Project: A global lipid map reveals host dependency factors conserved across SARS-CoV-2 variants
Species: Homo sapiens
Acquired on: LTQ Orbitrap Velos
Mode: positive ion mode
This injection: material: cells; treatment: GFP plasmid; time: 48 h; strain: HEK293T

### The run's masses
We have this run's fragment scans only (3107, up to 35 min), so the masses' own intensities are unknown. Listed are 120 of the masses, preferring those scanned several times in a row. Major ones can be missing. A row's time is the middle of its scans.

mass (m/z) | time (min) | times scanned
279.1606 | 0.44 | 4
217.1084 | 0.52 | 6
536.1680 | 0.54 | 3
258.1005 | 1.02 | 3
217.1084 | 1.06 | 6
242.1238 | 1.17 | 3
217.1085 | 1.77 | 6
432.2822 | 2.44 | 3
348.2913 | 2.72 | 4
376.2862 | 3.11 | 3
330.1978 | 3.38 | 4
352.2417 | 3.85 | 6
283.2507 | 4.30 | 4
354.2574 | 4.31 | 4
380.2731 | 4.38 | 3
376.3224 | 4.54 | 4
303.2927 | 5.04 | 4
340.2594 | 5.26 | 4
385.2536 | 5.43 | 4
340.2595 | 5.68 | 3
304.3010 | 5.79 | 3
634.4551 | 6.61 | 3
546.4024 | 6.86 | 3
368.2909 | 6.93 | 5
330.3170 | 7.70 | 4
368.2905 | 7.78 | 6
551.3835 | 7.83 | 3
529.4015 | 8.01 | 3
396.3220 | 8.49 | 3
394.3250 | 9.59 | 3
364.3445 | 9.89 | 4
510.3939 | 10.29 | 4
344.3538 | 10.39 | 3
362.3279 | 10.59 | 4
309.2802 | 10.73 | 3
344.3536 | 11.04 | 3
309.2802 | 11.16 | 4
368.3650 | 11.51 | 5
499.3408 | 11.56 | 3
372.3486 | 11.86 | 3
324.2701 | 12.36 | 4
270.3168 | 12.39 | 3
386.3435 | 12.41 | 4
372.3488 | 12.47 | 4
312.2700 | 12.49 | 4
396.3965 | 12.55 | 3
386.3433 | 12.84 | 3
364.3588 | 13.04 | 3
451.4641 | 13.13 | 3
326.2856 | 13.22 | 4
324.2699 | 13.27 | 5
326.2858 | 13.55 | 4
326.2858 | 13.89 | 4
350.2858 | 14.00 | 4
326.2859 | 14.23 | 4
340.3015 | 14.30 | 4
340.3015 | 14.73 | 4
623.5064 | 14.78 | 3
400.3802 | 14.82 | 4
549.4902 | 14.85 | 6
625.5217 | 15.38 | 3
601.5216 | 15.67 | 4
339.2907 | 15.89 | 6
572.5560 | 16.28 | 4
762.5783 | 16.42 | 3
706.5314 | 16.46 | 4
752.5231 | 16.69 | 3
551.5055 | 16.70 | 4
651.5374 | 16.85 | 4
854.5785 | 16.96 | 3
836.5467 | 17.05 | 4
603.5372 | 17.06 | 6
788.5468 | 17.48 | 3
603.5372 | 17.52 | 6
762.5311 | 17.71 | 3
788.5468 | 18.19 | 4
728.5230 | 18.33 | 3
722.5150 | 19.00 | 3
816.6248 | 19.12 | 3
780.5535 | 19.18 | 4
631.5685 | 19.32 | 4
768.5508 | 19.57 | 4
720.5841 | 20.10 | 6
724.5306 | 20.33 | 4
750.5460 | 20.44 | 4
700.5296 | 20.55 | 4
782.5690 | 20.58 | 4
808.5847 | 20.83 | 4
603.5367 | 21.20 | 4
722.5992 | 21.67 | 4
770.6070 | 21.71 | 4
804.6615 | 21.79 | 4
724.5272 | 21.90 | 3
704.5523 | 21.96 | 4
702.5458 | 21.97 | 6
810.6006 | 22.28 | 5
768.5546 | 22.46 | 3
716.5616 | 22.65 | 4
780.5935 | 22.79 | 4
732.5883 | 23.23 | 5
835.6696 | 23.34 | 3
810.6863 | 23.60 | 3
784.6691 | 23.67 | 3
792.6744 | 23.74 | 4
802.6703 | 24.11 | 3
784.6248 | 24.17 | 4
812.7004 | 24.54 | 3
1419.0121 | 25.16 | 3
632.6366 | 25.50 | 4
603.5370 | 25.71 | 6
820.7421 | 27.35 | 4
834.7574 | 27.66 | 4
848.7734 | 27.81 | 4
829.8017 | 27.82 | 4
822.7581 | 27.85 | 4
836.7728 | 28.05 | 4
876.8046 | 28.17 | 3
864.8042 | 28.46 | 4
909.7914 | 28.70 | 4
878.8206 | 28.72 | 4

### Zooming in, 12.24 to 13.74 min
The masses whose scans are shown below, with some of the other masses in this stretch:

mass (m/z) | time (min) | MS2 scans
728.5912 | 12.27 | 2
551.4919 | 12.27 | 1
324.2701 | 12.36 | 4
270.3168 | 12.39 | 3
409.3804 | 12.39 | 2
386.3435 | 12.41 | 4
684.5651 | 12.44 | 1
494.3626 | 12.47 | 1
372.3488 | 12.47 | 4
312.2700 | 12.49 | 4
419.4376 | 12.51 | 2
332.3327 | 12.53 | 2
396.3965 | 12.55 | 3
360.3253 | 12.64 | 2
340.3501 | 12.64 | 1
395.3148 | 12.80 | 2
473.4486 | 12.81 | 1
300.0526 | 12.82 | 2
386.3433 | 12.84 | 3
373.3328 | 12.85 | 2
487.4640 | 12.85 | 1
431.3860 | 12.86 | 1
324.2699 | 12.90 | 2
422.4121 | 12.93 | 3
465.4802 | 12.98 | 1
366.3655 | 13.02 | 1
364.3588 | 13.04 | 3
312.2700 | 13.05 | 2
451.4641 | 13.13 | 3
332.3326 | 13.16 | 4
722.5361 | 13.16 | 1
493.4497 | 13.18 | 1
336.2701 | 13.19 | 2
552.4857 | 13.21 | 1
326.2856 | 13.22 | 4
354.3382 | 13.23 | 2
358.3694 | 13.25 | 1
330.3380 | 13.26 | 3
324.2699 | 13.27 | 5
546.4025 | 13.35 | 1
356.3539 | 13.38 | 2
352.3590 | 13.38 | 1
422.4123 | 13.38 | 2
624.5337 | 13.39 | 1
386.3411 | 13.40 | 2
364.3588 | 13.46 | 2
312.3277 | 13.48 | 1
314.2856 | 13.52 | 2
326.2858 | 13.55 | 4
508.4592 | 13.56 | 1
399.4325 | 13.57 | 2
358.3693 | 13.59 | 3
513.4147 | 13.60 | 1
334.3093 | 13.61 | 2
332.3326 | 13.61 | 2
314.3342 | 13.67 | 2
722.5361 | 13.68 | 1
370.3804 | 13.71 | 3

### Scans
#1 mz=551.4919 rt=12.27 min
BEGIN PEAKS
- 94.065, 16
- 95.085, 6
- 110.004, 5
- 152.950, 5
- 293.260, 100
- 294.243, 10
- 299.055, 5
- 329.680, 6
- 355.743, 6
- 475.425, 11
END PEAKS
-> Tentative formulas, best first: C35H64N2NaO+ 0.20. By mass alone: 94.065 C6H8N+.

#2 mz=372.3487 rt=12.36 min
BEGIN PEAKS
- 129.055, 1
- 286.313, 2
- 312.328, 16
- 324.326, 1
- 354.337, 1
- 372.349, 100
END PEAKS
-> The ion is C22H46NO3+. Estimated probability 1.00.
Possible structures for C22H45NO3 [M+H]+ (probability):
- N,N-bis(2-hydroxyethyl)octadec-9-en-1-amine oxide, CCCCCCCCC=CCCCCCCCC[N+]([O-])(CCO)CCO: 0.24
- other: 0.76

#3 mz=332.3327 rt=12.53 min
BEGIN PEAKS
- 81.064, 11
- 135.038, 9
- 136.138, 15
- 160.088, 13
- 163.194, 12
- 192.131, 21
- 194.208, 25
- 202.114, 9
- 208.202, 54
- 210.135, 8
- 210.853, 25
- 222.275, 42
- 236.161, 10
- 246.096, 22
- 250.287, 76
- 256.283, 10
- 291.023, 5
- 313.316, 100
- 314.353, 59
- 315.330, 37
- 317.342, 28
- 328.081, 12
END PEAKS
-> The ion is C23H42N+. A better scan would help confirm this. Much of the strong signal is not assigned to this ion.

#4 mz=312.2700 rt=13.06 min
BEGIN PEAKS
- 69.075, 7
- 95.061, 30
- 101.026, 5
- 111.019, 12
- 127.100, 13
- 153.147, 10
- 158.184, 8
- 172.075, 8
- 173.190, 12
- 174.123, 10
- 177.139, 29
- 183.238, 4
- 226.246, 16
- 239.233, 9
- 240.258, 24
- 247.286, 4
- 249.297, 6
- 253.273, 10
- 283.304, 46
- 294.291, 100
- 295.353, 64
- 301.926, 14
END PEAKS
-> By mass alone: 111.019 C4H3N2O2+, 95.061 C5H7N2+.

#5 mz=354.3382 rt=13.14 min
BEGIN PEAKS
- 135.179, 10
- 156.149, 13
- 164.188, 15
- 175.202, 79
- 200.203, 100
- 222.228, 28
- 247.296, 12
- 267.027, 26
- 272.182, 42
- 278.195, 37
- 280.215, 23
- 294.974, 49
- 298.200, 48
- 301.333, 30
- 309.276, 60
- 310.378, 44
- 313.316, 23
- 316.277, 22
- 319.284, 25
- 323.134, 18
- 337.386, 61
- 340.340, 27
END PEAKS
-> Best ion formula, uncertain: C22H44NO2+. A better scan would help confirm this. Much of the strong signal is not assigned to this ion.

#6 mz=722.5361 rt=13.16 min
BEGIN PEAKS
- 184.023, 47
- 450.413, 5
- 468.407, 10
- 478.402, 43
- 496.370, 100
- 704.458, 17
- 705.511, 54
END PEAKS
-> Best ion formula, uncertain: C38H77NO9P+. A better scan would help confirm this.

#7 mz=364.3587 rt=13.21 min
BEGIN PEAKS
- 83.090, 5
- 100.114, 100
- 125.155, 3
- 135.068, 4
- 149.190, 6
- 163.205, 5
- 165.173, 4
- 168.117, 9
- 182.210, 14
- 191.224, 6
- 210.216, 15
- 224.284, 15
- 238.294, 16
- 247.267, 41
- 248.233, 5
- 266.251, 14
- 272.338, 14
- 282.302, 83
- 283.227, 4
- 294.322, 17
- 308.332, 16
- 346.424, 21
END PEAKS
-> Best ion formula, uncertain: C24H46NO+. A better scan would help confirm this. Much of the strong signal is not assigned to this ion.

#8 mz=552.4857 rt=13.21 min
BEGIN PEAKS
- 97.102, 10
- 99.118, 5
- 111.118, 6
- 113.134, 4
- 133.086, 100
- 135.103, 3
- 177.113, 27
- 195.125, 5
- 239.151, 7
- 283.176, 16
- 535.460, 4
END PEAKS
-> Tentatively CCCCCCCCCCCCCCCCCCOCCOCCOCCOCCOCCOCCO or a related isomer (C30H62O7, [M+NH4]+). Estimated probability 0.56.

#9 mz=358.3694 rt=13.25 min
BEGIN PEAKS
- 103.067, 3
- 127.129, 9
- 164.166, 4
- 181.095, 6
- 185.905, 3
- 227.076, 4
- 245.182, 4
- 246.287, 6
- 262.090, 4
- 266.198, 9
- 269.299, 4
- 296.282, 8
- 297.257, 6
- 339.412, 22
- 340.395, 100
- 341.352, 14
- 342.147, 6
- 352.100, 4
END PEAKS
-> Best ion formula, uncertain: C22H48NO2+. Much of the strong signal is not assigned to this ion.

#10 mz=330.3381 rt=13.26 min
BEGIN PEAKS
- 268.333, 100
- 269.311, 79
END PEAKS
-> The ion is C20H44NO2+. A better scan would help confirm this.

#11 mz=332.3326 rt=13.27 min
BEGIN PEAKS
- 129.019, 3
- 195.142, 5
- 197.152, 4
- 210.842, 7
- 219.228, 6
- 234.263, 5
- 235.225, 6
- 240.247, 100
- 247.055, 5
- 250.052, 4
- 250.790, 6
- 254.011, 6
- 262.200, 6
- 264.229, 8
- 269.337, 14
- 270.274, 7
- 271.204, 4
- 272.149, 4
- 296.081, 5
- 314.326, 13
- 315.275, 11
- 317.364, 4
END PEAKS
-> The ion is C23H42N+. A better scan would help confirm this. Much of the strong signal is not assigned to this ion.

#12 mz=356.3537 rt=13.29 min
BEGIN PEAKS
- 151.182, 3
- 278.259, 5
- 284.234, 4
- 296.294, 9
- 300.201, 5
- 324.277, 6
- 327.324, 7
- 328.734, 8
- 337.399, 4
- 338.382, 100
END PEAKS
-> The ion is C22H46NO2+. Much of the strong signal is not assigned to this ion.

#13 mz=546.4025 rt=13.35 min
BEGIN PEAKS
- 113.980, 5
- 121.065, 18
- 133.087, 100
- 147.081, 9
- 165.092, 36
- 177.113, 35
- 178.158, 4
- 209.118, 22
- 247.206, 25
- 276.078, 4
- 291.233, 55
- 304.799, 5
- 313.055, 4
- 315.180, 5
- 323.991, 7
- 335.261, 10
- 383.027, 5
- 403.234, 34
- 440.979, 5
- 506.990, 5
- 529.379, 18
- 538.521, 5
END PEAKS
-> Fragments: 403.234 C20H35O8+, 291.233 C19H31O2+, 165.092 C10H13O2+. Tentatively CCCCCCCCCc1ccc(OCCOCCOCCOCCOCCOCCOCCO)cc1 or a related isomer (C29H52O8, [M+NH4]+). Estimated probability 0.51.
Possible structures for C29H52O8 [M+NH4]+ (probability):
- CCCCCCCCCc1ccc(OCCOCCOCCOCCOCCOCCOCCO)cc1: 0.21
- CCCCCCC(C)(C)c1ccc(OCCOCCOCCOCCOCCOCCOCCO)cc1: 0.17
- other: 0.62

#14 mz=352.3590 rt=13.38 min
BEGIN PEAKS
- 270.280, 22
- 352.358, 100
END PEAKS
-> The ion is C23H46NO+. A better scan would help confirm this. Estimated probability 0.96.
Possible structures for C23H45NO [M+H]+ (probability):
- N-cyclohexylheptadecanamide, CCCCCCCCCCCCCCCCC(=O)NC1CCCCC1: 0.11
- other: 0.89

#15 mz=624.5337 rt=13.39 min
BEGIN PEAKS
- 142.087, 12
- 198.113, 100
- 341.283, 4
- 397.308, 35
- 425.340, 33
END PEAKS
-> Tentative formulas, best first: C36H70N3O5+ 0.55. Under C36H70N3O5+: assigned product ions: 425.340 C24H45N2O4+, 397.308 C22H41N2O4+, 198.113 C10H16NO3+, 142.087 C7H12NO2+.

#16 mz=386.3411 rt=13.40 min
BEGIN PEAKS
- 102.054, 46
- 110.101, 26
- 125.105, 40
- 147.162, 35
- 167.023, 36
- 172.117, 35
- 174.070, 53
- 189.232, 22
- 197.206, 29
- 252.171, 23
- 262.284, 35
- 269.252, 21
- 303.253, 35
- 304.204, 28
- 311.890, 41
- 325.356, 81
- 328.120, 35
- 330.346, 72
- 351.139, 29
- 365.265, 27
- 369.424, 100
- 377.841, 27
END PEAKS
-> Best ion formula, uncertain: C24H45NNaO+. This ion alone may not settle the call. Much of the strong signal is not assigned to this ion.

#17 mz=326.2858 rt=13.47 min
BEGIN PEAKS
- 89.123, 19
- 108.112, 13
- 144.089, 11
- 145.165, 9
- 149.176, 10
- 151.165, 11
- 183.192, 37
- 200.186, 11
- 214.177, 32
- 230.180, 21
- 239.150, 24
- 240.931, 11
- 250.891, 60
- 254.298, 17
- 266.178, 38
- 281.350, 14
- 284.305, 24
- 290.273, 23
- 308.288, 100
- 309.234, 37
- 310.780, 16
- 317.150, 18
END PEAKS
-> Best ion formula, uncertain: C23H36N+. A better scan would help confirm this. Much of the strong signal is not assigned to this ion.

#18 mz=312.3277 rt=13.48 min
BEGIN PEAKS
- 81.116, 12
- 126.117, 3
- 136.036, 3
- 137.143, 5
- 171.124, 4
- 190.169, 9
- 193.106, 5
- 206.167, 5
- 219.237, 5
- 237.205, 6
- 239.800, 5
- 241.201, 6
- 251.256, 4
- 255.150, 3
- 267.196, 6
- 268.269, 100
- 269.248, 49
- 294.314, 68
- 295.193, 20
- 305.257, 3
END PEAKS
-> Best ion formula, uncertain: C20H42NO+. A better scan would help confirm this. Much of the strong signal is not assigned to this ion.

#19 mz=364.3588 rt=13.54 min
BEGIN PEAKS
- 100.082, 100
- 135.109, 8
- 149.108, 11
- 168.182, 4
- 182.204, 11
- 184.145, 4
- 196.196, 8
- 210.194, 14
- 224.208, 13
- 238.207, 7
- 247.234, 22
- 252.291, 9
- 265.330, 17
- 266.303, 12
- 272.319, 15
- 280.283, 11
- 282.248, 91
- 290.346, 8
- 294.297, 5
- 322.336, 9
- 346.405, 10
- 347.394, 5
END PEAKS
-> Best ion formula, uncertain: C24H46NO+. A better scan would help confirm this. Much of the strong signal is not assigned to this ion.

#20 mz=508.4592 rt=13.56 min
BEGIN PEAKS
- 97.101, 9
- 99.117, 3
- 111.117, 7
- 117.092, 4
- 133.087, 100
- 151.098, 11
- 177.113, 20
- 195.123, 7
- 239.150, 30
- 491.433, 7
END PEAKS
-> Ion C28H62NO6+, likely [M+NH4]+ of C28H58O6; structure open. Estimated probability 0.98. Likely class: Organooxygen compounds.
Possible structures for C28H58O6 [M+NH4]+ (probability):
- 2-[2-[2-[2-(2-octadecoxyethoxy)ethoxy]ethoxy]ethoxy]ethanol, CCCCCCCCCCCCCCCCCCOCCOCCOCCOCCOCCO: 0.50
- CCCCCCCCCCCCCCCCCCC(O)COCCOCCOCCOCCO: 0.03
- other: 0.47

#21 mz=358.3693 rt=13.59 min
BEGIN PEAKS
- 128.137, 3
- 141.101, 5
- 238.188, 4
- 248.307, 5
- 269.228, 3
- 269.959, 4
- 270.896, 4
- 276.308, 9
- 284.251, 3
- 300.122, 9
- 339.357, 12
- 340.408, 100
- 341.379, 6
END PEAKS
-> Best ion formula, uncertain: C22H48NO2+. Much of the strong signal is not assigned to this ion.

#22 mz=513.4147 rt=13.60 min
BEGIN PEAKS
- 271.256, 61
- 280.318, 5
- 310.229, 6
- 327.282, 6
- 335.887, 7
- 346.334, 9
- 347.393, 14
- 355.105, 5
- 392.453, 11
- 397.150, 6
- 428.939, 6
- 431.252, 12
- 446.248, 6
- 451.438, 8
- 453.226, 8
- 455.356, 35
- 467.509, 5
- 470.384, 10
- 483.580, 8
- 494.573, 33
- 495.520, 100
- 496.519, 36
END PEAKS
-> Appears at about the same time as scan 20, and the two masses fit one molecule, C28H58O6, as [M+NH4]+ there and [M+Na]+ here. The ion is then C28H58NaO6+.

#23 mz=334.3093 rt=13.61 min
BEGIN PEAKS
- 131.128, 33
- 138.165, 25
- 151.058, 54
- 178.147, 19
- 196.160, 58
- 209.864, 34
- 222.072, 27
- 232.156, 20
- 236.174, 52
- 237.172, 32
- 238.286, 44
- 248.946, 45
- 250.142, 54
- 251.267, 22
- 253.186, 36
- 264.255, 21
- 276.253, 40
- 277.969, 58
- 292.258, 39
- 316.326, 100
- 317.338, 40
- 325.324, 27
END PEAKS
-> Best ion formula, uncertain: C20H41NNaO+. This ion alone may not settle the call. Much of the strong signal is not assigned to this ion.

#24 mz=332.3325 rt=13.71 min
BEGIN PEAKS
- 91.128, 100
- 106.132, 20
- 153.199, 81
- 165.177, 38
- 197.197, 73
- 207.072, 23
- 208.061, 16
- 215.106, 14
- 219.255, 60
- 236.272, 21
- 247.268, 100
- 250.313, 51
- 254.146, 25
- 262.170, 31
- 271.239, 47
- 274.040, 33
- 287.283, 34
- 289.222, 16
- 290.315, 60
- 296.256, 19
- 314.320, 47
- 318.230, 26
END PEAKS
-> The ion is C23H42N+. A better scan would help confirm this. Much of the strong signal is not assigned to this ion.

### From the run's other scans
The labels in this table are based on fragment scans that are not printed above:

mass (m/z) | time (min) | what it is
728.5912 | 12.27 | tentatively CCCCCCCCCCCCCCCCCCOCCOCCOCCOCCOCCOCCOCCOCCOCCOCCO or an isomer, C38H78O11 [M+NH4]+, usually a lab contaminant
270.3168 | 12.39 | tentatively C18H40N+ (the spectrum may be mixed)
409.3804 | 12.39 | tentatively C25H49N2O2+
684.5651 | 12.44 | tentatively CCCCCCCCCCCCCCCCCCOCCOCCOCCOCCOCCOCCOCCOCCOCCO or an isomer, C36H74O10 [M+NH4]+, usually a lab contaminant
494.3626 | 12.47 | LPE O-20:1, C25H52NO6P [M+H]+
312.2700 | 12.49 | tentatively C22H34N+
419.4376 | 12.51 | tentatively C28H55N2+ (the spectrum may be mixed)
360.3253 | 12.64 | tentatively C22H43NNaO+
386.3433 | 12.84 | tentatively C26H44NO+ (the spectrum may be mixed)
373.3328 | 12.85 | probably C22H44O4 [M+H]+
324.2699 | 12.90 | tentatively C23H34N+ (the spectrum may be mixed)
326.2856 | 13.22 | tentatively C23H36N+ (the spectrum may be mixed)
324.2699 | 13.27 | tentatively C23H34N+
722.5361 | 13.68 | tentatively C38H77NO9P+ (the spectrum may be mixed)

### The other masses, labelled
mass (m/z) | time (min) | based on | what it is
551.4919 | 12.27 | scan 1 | unknown
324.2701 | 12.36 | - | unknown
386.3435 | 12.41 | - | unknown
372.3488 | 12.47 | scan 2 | C22H46NO3+
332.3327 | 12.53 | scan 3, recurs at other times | probably C23H42N+ (the spectrum may be mixed) (perhaps background, or a peak's tail)
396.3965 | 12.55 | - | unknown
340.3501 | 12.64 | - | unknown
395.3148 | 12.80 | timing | probably [M+Na]+ of the molecule that gives 373.3328 (C22H44O4)
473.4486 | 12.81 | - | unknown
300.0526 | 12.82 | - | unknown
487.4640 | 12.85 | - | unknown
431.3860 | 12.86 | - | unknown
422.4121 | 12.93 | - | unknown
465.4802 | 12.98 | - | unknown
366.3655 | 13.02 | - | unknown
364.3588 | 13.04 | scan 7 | tentatively C24H46NO+ (the spectrum may be mixed)
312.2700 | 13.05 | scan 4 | unknown
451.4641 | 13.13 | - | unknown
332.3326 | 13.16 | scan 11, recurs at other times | probably C23H42N+ (the spectrum may be mixed) (perhaps background, or a peak's tail)
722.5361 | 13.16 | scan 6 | tentatively C38H77NO9P+
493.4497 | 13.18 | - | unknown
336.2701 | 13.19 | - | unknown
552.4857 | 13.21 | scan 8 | tentatively CCCCCCCCCCCCCCCCCCOCCOCCOCCOCCOCCOCCO or an isomer, C30H62O7 [M+NH4]+, usually a lab contaminant
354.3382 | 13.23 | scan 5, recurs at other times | tentatively C22H44NO2+ (the spectrum may be mixed) (perhaps background, or a peak's tail)
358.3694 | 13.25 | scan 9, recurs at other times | tentatively C22H48NO2+ (the spectrum may be mixed) (perhaps background, or a peak's tail)
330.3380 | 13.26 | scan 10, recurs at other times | probably C20H44NO2+ (perhaps background, or a peak's tail)
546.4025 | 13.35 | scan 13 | tentatively CCCCCCCCCc1ccc(OCCOCCOCCOCCOCCOCCOCCO)cc1 or an isomer, C29H52O8 [M+NH4]+, usually a lab contaminant
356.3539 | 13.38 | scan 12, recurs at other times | probably C22H46NO2+ (the spectrum may be mixed) (perhaps background, or a peak's tail)
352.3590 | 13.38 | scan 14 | probably C23H46NO+
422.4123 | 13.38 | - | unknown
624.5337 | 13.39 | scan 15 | unknown
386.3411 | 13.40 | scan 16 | tentatively C24H45NNaO+ (the spectrum may be mixed)
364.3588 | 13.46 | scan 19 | tentatively C24H46NO+ (the spectrum may be mixed)
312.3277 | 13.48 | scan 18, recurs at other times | tentatively C20H42NO+ (the spectrum may be mixed) (perhaps background, or a peak's tail)
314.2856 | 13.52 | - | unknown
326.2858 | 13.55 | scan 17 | tentatively C23H36N+ (the spectrum may be mixed)
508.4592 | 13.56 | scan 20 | probably C28H58O6 [M+NH4]+
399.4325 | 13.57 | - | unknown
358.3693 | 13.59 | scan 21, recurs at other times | tentatively C22H48NO2+ (the spectrum may be mixed) (perhaps background, or a peak's tail)
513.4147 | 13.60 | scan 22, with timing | probably [M+Na]+ of the molecule that gives 508.4592 (C28H58O6)
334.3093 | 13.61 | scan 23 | tentatively C20H41NNaO+ (the spectrum may be mixed)
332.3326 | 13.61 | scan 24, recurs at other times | probably C23H42N+ (the spectrum may be mixed) (perhaps background, or a peak's tail)
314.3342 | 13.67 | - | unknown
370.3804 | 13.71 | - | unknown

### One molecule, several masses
- At 12.85 min, 2 masses probably come from one molecule, C22H44O4: 373.3328 [M+H]+ and 395.3148 [M+Na]+.
- At 13.56 min, 2 masses probably come from one molecule, C28H58O6: 508.4592 [M+NH4]+ and 513.4147 [M+Na]+.